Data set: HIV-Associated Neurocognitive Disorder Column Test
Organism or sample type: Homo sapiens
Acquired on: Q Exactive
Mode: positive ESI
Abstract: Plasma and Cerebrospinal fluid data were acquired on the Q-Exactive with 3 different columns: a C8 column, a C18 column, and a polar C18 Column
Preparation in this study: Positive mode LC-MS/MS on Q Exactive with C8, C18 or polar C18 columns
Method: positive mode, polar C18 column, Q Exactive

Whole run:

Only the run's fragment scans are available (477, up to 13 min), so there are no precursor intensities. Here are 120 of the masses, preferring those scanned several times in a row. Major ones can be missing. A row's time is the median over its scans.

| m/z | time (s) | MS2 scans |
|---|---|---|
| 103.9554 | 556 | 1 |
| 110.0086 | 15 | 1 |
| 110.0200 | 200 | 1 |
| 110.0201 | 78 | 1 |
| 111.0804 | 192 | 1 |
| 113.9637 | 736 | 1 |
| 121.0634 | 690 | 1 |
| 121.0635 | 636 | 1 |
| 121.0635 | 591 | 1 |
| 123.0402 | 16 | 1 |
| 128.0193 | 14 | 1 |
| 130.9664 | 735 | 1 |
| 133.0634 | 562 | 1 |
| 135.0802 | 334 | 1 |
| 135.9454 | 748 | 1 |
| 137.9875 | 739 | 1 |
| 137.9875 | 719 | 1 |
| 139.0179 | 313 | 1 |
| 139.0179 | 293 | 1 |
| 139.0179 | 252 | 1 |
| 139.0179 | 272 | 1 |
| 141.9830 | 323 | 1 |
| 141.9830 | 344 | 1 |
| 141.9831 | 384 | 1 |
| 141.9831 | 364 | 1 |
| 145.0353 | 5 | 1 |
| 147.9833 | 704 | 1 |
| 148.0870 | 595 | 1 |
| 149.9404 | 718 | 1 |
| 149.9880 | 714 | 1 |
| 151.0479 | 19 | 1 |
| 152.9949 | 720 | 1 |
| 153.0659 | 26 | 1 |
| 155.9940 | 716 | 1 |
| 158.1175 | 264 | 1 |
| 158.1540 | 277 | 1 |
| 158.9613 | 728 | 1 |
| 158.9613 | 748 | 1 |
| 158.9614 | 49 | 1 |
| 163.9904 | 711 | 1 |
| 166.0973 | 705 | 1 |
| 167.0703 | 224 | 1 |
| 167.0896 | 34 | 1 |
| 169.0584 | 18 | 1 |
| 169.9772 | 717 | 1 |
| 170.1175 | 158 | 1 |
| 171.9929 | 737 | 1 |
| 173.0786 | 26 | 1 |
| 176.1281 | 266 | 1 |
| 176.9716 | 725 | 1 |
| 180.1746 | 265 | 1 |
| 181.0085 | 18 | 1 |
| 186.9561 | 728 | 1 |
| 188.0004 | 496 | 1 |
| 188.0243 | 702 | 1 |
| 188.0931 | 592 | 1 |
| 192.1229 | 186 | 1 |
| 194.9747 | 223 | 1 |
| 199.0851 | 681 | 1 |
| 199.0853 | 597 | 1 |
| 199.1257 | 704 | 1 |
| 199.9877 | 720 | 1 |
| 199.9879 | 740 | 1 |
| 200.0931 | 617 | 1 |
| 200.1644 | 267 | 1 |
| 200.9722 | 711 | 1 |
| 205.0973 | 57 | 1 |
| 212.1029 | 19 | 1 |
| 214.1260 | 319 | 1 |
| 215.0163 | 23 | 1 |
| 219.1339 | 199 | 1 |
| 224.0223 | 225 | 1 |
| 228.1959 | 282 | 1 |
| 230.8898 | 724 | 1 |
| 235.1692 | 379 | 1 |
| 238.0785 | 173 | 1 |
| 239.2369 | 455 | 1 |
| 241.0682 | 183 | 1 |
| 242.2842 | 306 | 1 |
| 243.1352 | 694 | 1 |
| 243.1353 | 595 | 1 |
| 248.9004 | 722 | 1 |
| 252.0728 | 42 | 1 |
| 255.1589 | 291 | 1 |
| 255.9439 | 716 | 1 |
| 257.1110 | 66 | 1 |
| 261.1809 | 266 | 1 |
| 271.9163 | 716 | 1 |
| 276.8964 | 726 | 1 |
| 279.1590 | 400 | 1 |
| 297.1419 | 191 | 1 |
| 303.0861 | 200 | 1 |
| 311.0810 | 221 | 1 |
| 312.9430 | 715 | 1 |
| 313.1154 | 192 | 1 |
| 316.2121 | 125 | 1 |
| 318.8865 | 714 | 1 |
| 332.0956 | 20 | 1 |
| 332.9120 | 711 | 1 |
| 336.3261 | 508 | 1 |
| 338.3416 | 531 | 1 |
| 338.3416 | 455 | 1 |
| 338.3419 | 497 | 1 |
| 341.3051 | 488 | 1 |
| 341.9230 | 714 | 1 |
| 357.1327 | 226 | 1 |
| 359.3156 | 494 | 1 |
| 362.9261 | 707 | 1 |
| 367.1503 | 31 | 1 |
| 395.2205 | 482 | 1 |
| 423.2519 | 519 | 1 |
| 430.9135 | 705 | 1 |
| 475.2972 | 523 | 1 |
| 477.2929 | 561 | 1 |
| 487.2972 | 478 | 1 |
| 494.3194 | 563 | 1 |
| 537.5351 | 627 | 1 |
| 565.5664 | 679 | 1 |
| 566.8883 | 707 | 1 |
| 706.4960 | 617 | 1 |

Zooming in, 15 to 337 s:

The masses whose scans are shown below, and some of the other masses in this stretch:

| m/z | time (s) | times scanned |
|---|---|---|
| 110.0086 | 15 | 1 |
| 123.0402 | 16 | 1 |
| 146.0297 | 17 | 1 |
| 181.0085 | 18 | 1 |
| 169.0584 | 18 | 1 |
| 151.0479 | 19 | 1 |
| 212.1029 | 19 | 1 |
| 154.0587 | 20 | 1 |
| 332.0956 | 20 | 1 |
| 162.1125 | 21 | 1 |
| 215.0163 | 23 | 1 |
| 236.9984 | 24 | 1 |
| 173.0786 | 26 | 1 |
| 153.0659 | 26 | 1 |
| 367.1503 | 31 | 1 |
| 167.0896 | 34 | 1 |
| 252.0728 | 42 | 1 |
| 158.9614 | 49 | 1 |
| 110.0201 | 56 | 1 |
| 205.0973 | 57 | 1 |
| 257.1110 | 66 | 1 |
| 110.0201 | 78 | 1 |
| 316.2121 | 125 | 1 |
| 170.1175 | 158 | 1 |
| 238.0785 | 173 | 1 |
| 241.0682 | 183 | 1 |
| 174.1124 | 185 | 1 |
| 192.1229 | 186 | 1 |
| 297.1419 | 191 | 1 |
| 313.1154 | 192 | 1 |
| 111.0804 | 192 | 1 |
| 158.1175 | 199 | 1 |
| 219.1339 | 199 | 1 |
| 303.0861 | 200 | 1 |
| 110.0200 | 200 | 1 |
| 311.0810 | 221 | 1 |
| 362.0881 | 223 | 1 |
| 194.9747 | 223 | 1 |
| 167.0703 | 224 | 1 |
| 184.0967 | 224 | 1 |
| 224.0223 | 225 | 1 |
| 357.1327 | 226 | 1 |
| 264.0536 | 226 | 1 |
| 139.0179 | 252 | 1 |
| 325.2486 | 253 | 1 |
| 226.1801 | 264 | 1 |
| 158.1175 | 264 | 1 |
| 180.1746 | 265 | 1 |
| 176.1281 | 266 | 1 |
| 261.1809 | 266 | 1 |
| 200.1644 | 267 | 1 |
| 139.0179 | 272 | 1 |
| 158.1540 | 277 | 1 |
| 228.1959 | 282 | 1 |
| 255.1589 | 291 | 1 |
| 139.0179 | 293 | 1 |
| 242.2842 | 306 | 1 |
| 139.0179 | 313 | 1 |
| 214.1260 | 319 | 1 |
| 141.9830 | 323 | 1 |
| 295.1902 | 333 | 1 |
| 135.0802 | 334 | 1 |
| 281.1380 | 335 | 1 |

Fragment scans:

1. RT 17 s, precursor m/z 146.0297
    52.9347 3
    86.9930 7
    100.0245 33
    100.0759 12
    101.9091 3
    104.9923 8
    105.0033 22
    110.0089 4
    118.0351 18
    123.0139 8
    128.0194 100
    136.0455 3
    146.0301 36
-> Likely magnesium adduct ion: MgC3H8NO4+.

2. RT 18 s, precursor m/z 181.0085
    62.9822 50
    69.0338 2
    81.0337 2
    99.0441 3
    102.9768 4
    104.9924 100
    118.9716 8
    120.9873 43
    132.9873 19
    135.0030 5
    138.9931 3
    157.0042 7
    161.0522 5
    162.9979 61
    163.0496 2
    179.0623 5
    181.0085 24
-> Precursor loses H2O to 162.9979, C2H4O2 to 120.9873.

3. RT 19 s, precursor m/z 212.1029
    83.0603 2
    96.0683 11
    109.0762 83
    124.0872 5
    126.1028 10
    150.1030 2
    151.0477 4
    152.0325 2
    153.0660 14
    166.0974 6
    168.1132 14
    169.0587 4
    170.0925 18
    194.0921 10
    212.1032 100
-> [M+H]+ of C9H13N3O3, probably N-Acetyl-3-methylhistidine, CC(=O)NC(Cc1cncn1C)C(=O)O.
Structure candidates for C9H13N3O3 [M+H]+, most likely first:
N-Acetyl-3-methylhistidine, CC(=O)NC(Cc1cncn1C)C(=O)O 71%
N-Acetyl-1-methyl-histidine, CC(=O)NC(Cc1cn(C)cn1)C(=O)O 7%
not listed 22%
Fragment ions:
109.0762 C6H9N2+ loss of C3H5NO3
124.0872 C6H10N3+ loss of C3H4O3
126.1028 C6H12N3+ loss of C3H2O3
153.0660 C7H9N2O2+ (piece *C(Cc1cncn1C)C(=O)O)
166.0974 C8H12N3O+ loss of CH2O2
168.1132 C8H14N3O+ loss of CO2
170.0925 C7H12N3O2+ loss of C2H2O
194.0921 C9H12N3O2+ loss of H2O
212.1032 C9H14N3O3+ precursor

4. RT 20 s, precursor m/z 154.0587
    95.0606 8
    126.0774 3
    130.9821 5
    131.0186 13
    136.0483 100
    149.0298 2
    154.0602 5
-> Tentative composition C4H9N3NaO2+. The call may need more than this one scan.
Structure candidates for C4H9N3O2 [M+Na]+, most likely first:
Creatine, CN(CC(=O)O)C(=N)N 16%
2-carbamimidamidopropanoic acid, CC(NC(=N)N)C(=O)O 4%
not listed 80%
Fragment ions:
136.0483 C4H7N3NaO+ loss of H2O
154.0602 C4H9N3NaO2+ precursor

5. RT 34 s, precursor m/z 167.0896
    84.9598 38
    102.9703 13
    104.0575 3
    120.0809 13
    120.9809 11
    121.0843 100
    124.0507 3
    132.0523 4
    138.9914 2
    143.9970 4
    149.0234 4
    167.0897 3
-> Precursor loses CH2O2 to 121.0843.

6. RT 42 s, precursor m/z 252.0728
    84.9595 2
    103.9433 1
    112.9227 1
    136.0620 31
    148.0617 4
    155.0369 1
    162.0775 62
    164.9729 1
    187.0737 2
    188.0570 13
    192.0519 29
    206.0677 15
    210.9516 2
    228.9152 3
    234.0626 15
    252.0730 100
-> [M+H]+ of C9H9N5O4, probably 2-(9H-purin-6-ylamino)butanedioic acid, O=C(O)CC(Nc1ncnc2[nH]cnc12)C(=O)O.
Structure candidates for C9H9N5O4 [M+H]+, most likely first:
2-(9H-purin-6-ylamino)butanedioic acid, O=C(O)CC(Nc1ncnc2[nH]cnc12)C(=O)O 70%
not listed 30%
Fragment ions:
136.0620 C5H6N5+ protonated adenine
148.0617 C6H6N5+ loss of C3H4O4
162.0775 C7H8N5+ loss of C2H2O4
188.0570 C8H6N5O+ loss of CH2O2 + H2O
192.0519 C7H6N5O2+ (piece *C(Nc1ncnc2[nH]cnc12)C(=O)O)
206.0677 C8H8N5O2+ loss of CH2O2
234.0626 C9H8N5O3+ loss of H2O
252.0730 C9H10N5O4+ precursor

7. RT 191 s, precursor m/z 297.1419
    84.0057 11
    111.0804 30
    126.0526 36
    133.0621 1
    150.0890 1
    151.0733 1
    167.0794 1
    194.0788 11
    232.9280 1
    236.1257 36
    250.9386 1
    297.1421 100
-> Ion C12H22N2NaO5+, likely [M+Na]+ of C12H22N2O5; structure open.
Structure candidates for C12H22N2O5 [M+Na]+, most likely first:
CC(=O)CC(C)(COC(N)=O)COC(=O)NC(C)C (in silico) 13%
not listed 87%
Fragment ions:
84.0057 CH3NNaO2+
111.0804 C7H11O+ loss of C5H11N2NaO4
126.0526 C4H9NNaO2+ loss of C8H13NO3
194.0788 C8H13NNaO3+ loss of C4H9NO2
236.1257 C11H19NNaO3+ loss of CH3NO2
297.1421 C12H22N2NaO5+ precursor

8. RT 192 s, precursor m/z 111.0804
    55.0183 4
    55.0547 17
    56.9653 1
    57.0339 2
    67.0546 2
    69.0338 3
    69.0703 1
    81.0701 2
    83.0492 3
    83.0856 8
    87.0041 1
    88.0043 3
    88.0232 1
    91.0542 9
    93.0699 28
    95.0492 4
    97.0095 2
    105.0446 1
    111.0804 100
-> Ion formula C7H11O+; adduct and structure open.
Fragment ions:
55.0183 C3H3O+ loss of C4H8
55.0547 C4H7+ loss of C3H4O
57.0339 C3H5O+ loss of C4H6
67.0546 C5H7+ loss of C2H4O
69.0338 C4H5O+ loss of C3H6
81.0701 C6H9+ loss of CH2O
83.0492 C5H7O+ loss of C2H4
83.0856 C6H11+ loss of CO
93.0699 C7H9+ loss of H2O
95.0492 C6H7O+ loss of CH4
111.0804 C7H11O+ precursor

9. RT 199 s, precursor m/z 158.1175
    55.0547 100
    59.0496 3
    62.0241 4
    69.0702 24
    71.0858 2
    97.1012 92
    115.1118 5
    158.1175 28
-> Ion formula C8H16NO2+; adduct and structure open. Possibly formed in the source.
Fragment ions:
55.0547 C4H7+ loss of C4H9NO2
62.0241 CH4NO2+ loss of C7H12
69.0702 C5H9+ loss of C3H7NO2
97.1012 C7H13+ loss of CH3NO2
115.1118 C7H15O+ loss of HNCO
158.1175 C8H16NO2+ precursor

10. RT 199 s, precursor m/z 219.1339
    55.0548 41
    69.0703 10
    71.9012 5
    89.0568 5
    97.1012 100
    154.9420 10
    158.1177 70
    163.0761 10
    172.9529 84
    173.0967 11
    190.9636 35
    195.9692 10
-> [M+H]+ of C9H18N2O4; a weak lead is Meprobamate, CCCC(C)(COC(N)=O)COC(N)=O or something close to it.
Structure candidates for C9H18N2O4 [M+H]+, most likely first:
Meprobamate, CCCC(C)(COC(N)=O)COC(N)=O 45%
not listed 55%
Fragment ions:
55.0548 C4H7+ loss of C5H12N2O4
69.0703 C5H9+ loss of C4H10N2O4
97.1012 C7H13+ loss of C2H6N2O4
158.1177 C8H16NO2+ loss of CH3NO2

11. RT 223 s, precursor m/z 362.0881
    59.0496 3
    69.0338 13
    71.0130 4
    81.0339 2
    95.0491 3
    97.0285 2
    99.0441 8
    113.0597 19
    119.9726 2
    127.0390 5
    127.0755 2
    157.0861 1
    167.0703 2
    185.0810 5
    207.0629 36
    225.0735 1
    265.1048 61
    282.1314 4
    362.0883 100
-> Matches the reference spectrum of topiramate. Formula C12H21NO8S, ion [M+Na]+, structure CC1(C)OC2COC3(COS(N)(=O)=O)OC(C)(C)OC3C2O1. A positional isomer or stereoisomer could give the same spectrum.
Fragment ions:
59.0496 C3H7O+
69.0338 C4H5O+
71.0130 C3H3O2+
81.0339 C5H5O+
95.0491 C6H7O+
97.0285 C5H5O2+
99.0441 C5H7O2+
113.0597 C6H9O2+
127.0390 C6H7O3+
127.0755 C7H11O2+
157.0861 C8H13O3+
167.0703 C9H11O3+
185.0810 C9H13O4+ loss of C3H8NNaO4S
207.0629 C9H12NaO4+ loss of C3H9NO4S
225.0735 C9H14NaO5+ loss of C3H7NO3S
265.1048 C12H18NaO5+ loss of H3NO3S
282.1314 C12H21NNaO5+ loss of SO3
362.0883 C12H21NNaO8S+ precursor

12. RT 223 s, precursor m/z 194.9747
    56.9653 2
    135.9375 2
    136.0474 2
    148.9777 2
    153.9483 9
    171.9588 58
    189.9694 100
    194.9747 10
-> Reads as inorganic or metal-containing ion.

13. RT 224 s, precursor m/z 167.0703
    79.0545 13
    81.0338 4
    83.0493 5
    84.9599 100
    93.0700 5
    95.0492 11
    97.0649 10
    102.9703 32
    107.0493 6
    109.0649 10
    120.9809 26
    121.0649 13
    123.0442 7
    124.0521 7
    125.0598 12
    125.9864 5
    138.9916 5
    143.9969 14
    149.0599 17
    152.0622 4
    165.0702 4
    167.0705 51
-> Ion C9H11O3+, likely [M+H]+ of C9H10O3; structure open. Much of the strong signal is not assigned to this ion.

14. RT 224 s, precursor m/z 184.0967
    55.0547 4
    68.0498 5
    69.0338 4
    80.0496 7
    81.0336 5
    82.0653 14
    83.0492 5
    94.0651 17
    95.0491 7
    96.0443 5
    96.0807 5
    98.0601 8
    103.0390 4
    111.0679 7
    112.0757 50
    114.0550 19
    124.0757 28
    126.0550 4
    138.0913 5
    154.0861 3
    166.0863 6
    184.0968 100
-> Comes out with scan 13, and the two masses fit one molecule, C9H10O3, as [M+H]+ there and [M+NH4]+ here. That would make the ion C9H14NO3+.
Fragment ions:
55.0547 C4H7+ loss of C5H7NO3
68.0498 C4H6N+ loss of C5H8O3
69.0338 C4H5O+ loss of C5H9NO2
80.0496 C5H6N+ loss of C4H8O3
81.0336 C5H5O+ loss of C4H9NO2
82.0653 C5H8N+ loss of C4H6O3
83.0492 C5H7O+ loss of C4H7NO2
94.0651 C6H8N+ loss of C3H6O3
95.0491 C6H7O+ loss of C3H7NO2
96.0443 C5H6NO+ loss of C4H8O2
96.0807 C6H10N+ loss of C3H4O3
98.0601 C5H8NO+ loss of C4H6O2
103.0390 C4H7O3+ loss of C5H7N
112.0757 C6H10NO+ loss of C3H4O2
114.0550 C5H8NO2+ loss of C4H6O
124.0757 C7H10NO+ loss of C2H4O2
126.0550 C6H8NO2+ loss of C3H6O
138.0913 C8H12NO+ loss of CH2O2
154.0861 C8H12NO2+ loss of CH2O
166.0863 C9H12NO2+ loss of H2O
184.0968 C9H14NO3+ precursor

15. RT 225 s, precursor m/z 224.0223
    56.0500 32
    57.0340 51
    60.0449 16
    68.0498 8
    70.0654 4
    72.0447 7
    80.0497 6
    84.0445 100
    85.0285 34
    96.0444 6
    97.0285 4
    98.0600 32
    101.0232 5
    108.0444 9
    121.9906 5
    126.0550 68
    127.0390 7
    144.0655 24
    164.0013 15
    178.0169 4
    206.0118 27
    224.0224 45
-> Ion formula C6H10NO6S+; adduct and structure open.
Fragment ions:
56.0500 C3H6N+ loss of C3H4O6S
57.0340 C3H5O+ loss of C3H5NO5S
60.0449 C2H6NO+ loss of C4H4O5S
68.0498 C4H6N+ loss of C2H4O6S
70.0654 C4H8N+ loss of C2H2O6S
72.0447 C3H6NO+ loss of C3H4O5S
80.0497 C5H6N+ loss of CH4O6S
84.0445 C4H6NO+ loss of C2H4O5S
85.0285 C4H5O2+ loss of C2H5NO4S
96.0444 C5H6NO+ loss of CH4O5S
97.0285 C5H5O2+ loss of CH5NO4S
98.0600 C5H8NO+ loss of CH2O5S
101.0232 C4H5O3+ loss of C2H5NO3S
108.0444 C6H6NO+
121.9906 C2H4NO3S+ loss of C4H6O3
126.0550 C6H8NO2+ loss of H2O4S
127.0390 C6H7O3+ loss of H3NO3S
144.0655 C6H10NO3+ loss of SO3
164.0013 C4H6NO4S+ loss of C2H4O2
206.0118 C6H8NO5S+ loss of H2O
224.0224 C6H10NO6S+ precursor

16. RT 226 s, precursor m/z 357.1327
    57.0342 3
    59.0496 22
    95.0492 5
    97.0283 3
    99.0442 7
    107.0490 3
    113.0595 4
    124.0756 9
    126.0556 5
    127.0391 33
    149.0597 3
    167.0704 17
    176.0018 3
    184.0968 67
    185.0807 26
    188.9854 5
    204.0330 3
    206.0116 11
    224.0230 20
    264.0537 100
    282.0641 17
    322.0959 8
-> Appears at about the same time as scan 11, and the two masses fit one molecule, C12H21NO8S, as [M+Na]+ there and [M+NH4]+ here. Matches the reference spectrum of topiramate. Formula C12H21NO8S, ion [M+NH4]+, structure CC1(C)OC2COC3(COS(N)(=O)=O)OC(C)(C)OC3C2O1. Isomers are not excluded.
Fragment ions:
57.0342 C3H5O+
59.0496 C3H7O+
95.0492 C6H7O+
97.0283 C5H5O2+
99.0442 C5H7O2+
107.0490 C7H7O+
113.0595 C6H9O2+
124.0756 C7H10NO+
126.0556 C6H8NO2+
127.0391 C6H7O3+
149.0597 C9H9O2+
167.0704 C9H11O3+
176.0018 C5H6NO4S+
184.0968 C9H14NO3+
185.0807 C9H13O4+
188.9854 C6H5O5S+
224.0230 C6H10NO6S+ loss of C6H15NO2
264.0537 C9H14NO6S+
282.0641 C9H16NO7S+ loss of C3H9NO
322.0959 C12H20NO7S+ loss of H2O + NH3

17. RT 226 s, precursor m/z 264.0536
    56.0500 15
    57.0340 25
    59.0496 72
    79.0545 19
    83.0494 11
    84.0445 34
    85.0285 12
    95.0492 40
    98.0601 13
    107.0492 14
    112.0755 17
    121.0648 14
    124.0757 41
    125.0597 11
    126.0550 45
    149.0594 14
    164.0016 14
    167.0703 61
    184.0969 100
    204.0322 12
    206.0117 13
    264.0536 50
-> Formula candidates: C9H14NO6S+, score 0.66. If right, neutral C9H13NO6S, [M+H]+. Under C9H14NO6S+: fragments: 206.0117 C6H8NO5S+, 204.0322 C7H10NO4S+, 184.0969 C9H14NO3+, 167.0703 C9H11O3+, 164.0016 C4H6NO4S+, 126.0550 C6H8NO2+, 125.0597 C7H9O2+, 124.0757 C7H10NO+, 121.0648 C8H9O+, 112.0755 C6H10NO+, 107.0492 C7H7O+, 98.0601 C5H8NO+, 95.0492 C6H7O+, 85.0285 C4H5O2+, 84.0445 C4H6NO+, 83.0494 C5H7O+, 79.0545 C6H7+, 59.0496 C3H7O+, 57.0340 C3H5O+, 56.0500 C3H6N+. Precursor loses C2H4O2 to 204.0322, SO3 to 184.0969.

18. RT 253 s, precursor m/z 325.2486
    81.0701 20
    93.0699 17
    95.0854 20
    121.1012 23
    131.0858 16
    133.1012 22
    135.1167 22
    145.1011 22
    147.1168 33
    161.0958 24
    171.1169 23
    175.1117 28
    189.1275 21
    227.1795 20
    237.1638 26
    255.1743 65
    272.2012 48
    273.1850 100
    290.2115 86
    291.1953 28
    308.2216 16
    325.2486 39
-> Formula candidates: C18H33N2O3+, score 0.66. If right, neutral C18H32N2O3, [M+H]+. Under C18H33N2O3+: peaks explained: 308.2216 C18H30NO3+, 290.2115 C18H28NO2+, 272.2012 C18H26NO+, 227.1795 C17H23+, 175.1117 C12H15O+, 171.1169 C13H15+, 161.0958 C11H13O+, 147.1168 C11H15+, 145.1011 C11H13+, 135.1167 C10H15+, 133.1012 C10H13+, 131.0858 C10H11+, 121.1012 C9H13+, 95.0854 C7H11+, 93.0699 C7H9+, 81.0701 C6H9+. Precursor loses NH3 to 308.2216, H2O + NH3 to 290.2115.

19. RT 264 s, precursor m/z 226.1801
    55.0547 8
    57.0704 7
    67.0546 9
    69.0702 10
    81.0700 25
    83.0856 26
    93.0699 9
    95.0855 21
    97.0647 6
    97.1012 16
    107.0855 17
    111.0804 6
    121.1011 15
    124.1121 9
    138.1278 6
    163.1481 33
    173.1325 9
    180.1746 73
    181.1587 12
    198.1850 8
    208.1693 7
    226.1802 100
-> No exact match. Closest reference: FA 13:1;O2 ([M+H-H2O]+ 227.1642), shifted by -0.9840 (+HN -O). Ion formula C13H24NO2+. Reads as O replaced by NH (such as acid to amide). Treat the relationship as a lead only.
Fragment ions:
55.0547 C4H7+ loss of C9H17NO2
57.0704 C4H9+ loss of C9H15NO2
67.0546 C5H7+ loss of C8H17NO2
69.0702 C5H9+ loss of C8H15NO2
81.0700 C6H9+ loss of C7H15NO2
83.0856 C6H11+ loss of C7H13NO2
93.0699 C7H9+ loss of C6H15NO2
95.0855 C7H11+ loss of C6H13NO2
97.0647 C6H9O+ loss of C7H15NO
97.1012 C7H13+ loss of C6H11NO2
107.0855 C8H11+ loss of C5H13NO2
111.0804 C7H11O+ loss of C6H13NO
121.1011 C9H13+ loss of C4H11NO2
124.1121 C8H14N+ loss of C5H10O2
138.1278 C9H16N+ loss of C4H8O2
163.1481 C12H19+ loss of CH5NO2
180.1746 C12H22N+ loss of CH2O2
181.1587 C12H21O+ loss of CH3NO
226.1802 C13H24NO2+ precursor

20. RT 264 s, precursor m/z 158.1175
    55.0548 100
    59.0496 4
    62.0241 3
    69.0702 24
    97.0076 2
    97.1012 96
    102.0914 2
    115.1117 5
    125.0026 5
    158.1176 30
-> Ion formula C8H16NO2+; adduct and structure open.
Fragment ions:
55.0548 C4H7+ loss of C4H9NO2
69.0702 C5H9+ loss of C3H7NO2
97.1012 C7H13+ loss of CH3NO2
115.1117 C7H15O+ loss of HNCO
158.1176 C8H16NO2+ precursor

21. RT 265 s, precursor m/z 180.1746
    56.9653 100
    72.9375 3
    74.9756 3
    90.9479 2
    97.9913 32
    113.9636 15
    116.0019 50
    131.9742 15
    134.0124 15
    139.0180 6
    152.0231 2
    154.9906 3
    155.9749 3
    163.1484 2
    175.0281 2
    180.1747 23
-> Ion formula C12H22N+; adduct and structure open. Possibly formed in the source. Much of the strong signal is not assigned to this ion.

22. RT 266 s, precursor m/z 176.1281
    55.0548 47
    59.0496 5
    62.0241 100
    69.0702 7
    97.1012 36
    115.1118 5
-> Ion formula C8H18NO3+; adduct and structure open. Class: Carboxylic acids and derivatives.
Fragment ions:
55.0548 C4H7+ loss of C4H11NO3
59.0496 C3H7O+ loss of C5H11NO2
62.0241 CH4NO2+ loss of C7H14O
69.0702 C5H9+ loss of C3H9NO3
97.1012 C7H13+ loss of CH5NO3
115.1118 C7H15O+ loss of CH3NO2

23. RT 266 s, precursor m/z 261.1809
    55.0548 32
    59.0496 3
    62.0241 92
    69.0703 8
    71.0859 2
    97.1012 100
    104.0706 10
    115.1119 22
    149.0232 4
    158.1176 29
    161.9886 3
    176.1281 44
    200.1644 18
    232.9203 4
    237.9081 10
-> Level 2: Carisoprodol | C12H24N2O4 | [M+H]+ | CCCC(C)(COC(N)=O)COC(=O)NC(C)C.
Fragment ions:
55.0548 C4H7+
59.0496 C3H7O+
62.0241 CH4NO2+ loss of C11H21NO2
69.0703 C5H9+ loss of C7H16N2O4
71.0859 C5H11+ loss of C7H14N2O4
97.1012 C7H13+ loss of C5H12N2O4
104.0706 C4H10NO2+ (piece *OC(=O)NC(C)C)
115.1119 C7H15O+ loss of C5H10N2O3
158.1176 C8H16NO2+ (piece *CC(C)(CCC)COC(N)=O)
176.1281 C8H18NO3+ (piece *OCC(C)(CCC)COC(N)=O)
200.1644 C11H22NO2+ (piece *CC(C)(CCC)COC(=O)NC(C)C)

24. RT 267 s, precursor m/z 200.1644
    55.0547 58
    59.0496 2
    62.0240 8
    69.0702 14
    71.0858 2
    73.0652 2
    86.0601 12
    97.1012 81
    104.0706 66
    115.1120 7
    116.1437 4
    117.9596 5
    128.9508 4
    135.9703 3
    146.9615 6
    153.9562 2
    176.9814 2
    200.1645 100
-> Tentative composition C11H22NO2+.
Fragment ions:
55.0547 C4H7+ loss of C7H15NO2
62.0240 CH4NO2+ loss of C10H18
69.0702 C5H9+ loss of C6H13NO2
86.0601 C4H8NO+ loss of C7H14O
97.1012 C7H13+ loss of C4H9NO2
104.0706 C4H10NO2+ loss of C7H12
115.1120 C7H15O+ loss of C4H7NO
116.1437 C7H18N+ loss of C4H4O2
200.1645 C11H22NO2+ precursor

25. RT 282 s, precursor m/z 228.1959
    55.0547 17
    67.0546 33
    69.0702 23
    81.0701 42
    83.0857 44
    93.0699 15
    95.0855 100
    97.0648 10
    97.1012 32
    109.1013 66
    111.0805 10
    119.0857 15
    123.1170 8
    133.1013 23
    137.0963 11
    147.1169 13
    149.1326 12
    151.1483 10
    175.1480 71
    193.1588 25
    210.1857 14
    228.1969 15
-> Ion formula C13H26NO2+; adduct and structure open.
Fragment ions:
55.0547 C4H7+ loss of C9H19NO2
67.0546 C5H7+ loss of C8H19NO2
69.0702 C5H9+ loss of C8H17NO2
81.0701 C6H9+ loss of C7H17NO2
83.0857 C6H11+ loss of C7H15NO2
93.0699 C7H9+
95.0855 C7H11+ loss of C6H15NO2
97.0648 C6H9O+ loss of C7H17NO
97.1012 C7H13+ loss of C6H13NO2
109.1013 C8H13+ loss of C5H13NO2
111.0805 C7H11O+ loss of C6H15NO
119.0857 C9H11+
123.1170 C9H15+ loss of C4H11NO2
133.1013 C10H13+
147.1169 C11H15+
149.1326 C11H17+
151.1483 C11H19+ loss of C2H7NO2
175.1480 C13H19+ loss of 2 H2O + NH3
193.1588 C13H21O+ loss of H2O + NH3
210.1857 C13H24NO+ loss of H2O
228.1969 C13H26NO2+ precursor

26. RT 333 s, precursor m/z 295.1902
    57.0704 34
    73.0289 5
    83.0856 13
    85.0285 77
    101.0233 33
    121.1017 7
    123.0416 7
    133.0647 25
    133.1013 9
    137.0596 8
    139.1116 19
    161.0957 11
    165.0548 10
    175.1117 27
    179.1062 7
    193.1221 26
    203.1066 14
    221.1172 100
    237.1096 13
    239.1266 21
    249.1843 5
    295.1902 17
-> Ion C17H27O4+, likely [M+H]+ of C17H26O4; structure open.
Fragment ions:
57.0704 C4H9+
73.0289 C3H5O2+
83.0856 C6H11+
85.0285 C4H5O2+
101.0233 C4H5O3+ loss of C13H22O
121.1017 C9H13+ loss of C8H14O4
133.0647 C9H9O+ loss of C8H18O3
133.1013 C10H13+ loss of C7H14O4
137.0596 C8H9O2+ loss of C9H18O2
139.1116 C9H15O+ loss of C8H12O3
161.0957 C11H13O+ loss of C6H14O3
165.0548 C9H9O3+ loss of C8H18O
175.1117 C12H15O+ loss of C5H12O3
179.1062 C11H15O2+ loss of C6H12O2
193.1221 C12H17O2+ loss of C5H10O2
221.1172 C13H17O3+ loss of C4H10O
249.1843 C16H25O2+ loss of CH2O2
295.1902 C17H27O4+ precursor

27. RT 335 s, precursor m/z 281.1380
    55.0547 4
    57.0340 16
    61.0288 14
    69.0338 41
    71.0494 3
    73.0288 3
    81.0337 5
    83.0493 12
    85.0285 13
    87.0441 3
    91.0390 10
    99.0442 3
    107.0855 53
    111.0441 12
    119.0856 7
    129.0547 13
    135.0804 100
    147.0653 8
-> Ion formula C15H21O5+; adduct and structure open.
Structure candidates for C15H22O6 [M+H-H2O]+, most likely first:
Cc1ccc(C2OC(CO)C(O)C(C(O)CO)O2)cc1C 27%
Cc1ccc(C2OCC(O)C(C(O)C(O)CO)O2)cc1C 9%
Cc1ccc(C2OCC(O)C(C(O)C(O)CO)O2)c(C)c1 7%
not listed 57%
Fragment ions:
57.0340 C3H5O+
61.0288 C2H5O2+
69.0338 C4H5O+
81.0337 C5H5O+
83.0493 C5H7O+ loss of C10H14O4
85.0285 C4H5O2+ loss of C11H16O3
91.0390 C3H7O3+ loss of C12H14O2
107.0855 C8H11+ loss of C7H10O5
111.0441 C6H7O2+ loss of C9H14O3
119.0856 C9H11+ loss of C6H10O5
129.0547 C6H9O3+ loss of C9H12O2
135.0804 C9H11O+ loss of C6H10O4
147.0653 C6H11O4+ loss of C9H10O

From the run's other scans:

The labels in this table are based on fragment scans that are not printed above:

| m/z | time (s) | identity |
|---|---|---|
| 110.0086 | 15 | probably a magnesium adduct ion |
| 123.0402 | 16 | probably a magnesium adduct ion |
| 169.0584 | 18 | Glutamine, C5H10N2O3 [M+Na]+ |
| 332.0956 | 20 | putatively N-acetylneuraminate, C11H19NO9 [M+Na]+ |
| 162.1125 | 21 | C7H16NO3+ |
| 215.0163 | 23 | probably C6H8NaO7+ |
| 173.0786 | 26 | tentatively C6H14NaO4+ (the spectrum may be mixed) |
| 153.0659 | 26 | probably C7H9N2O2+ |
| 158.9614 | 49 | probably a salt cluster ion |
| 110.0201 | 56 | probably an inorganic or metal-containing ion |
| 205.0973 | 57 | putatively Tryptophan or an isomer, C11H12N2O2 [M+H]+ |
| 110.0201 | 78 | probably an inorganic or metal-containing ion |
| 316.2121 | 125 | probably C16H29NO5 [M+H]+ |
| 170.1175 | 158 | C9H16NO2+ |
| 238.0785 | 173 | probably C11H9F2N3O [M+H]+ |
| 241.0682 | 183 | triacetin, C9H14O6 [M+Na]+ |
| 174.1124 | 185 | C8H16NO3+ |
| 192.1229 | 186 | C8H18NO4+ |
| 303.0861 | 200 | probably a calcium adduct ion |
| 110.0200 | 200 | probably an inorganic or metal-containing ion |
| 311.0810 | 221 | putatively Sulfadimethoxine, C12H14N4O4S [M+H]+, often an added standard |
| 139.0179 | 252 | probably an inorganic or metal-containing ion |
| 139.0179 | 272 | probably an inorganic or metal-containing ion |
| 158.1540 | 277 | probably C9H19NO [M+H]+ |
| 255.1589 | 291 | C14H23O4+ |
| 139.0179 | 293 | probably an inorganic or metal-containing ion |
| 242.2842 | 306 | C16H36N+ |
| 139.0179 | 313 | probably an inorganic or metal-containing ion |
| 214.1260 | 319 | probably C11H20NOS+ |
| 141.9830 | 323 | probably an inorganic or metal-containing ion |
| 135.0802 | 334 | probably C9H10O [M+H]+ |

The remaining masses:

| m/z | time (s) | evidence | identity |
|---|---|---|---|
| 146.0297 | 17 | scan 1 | probably a magnesium adduct ion |
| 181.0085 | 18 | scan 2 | not assigned |
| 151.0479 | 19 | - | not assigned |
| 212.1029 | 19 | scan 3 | likely N-Acetyl-3-methylhistidine, C9H13N3O3 [M+H]+ |
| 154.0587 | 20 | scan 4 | tentatively C4H9N3NaO2+ |
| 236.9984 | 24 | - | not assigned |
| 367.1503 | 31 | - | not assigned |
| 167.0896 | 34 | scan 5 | not assigned |
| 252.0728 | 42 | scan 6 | likely 2-(9H-purin-6-ylamino)butanedioic acid, C9H9N5O4 [M+H]+ |
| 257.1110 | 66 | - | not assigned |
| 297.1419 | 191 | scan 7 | probably C12H22N2O5 [M+Na]+ |
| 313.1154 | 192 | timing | probably [M+K]+ of the molecule that gives 297.1419 (C12H22N2O5) |
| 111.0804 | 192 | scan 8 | C7H11O+ |
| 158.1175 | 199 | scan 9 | C8H16NO2+ |
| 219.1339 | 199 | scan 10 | tentatively Meprobamate or an isomer, C9H18N2O4 [M+H]+ |
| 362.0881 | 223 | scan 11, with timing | probably [M+Na]+ of the molecule that gives 357.1327 (putatively topiramate or an isomer) |
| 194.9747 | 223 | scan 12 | probably an inorganic or metal-containing ion |
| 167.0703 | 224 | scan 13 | probably C9H10O3 [M+H]+ (the spectrum may be mixed) |
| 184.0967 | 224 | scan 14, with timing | probably [M+NH4]+ of the molecule that gives 167.0703 (C9H10O3) |
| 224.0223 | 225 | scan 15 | C6H10NO6S+ |
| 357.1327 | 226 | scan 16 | putatively topiramate or an isomer, C12H21NO8S [M+NH4]+ |
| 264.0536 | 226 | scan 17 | not assigned |
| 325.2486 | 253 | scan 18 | not assigned |
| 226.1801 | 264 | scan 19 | C13H24NO2+ |
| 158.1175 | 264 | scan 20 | C8H16NO2+ |
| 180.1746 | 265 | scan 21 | probably C12H22N+ (the spectrum may be mixed) |
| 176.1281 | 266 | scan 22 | C8H18NO3+ |
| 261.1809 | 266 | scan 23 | putatively Carisoprodol, C12H24N2O4 [M+H]+ |
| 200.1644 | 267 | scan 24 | tentatively C11H22NO2+ |
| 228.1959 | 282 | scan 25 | C13H26NO2+ |
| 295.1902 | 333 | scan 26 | probably C17H26O4 [M+H]+ |
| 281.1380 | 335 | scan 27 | C15H21O5+ |

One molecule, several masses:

- At 191 s, 2 masses probably come from one molecule, C12H22N2O5: 297.1419 [M+Na]+ and 313.1154 [M+K]+.
- At 224 s, 2 masses probably come from one molecule, C9H10O3: 167.0703 [M+H]+ and 184.0967 [M+NH4]+.
- At 226 s, 2 masses probably come from one molecule, putatively topiramate or an isomer (C12H21NO8S): 357.1327 [M+NH4]+ and 362.0881 [M+Na]+.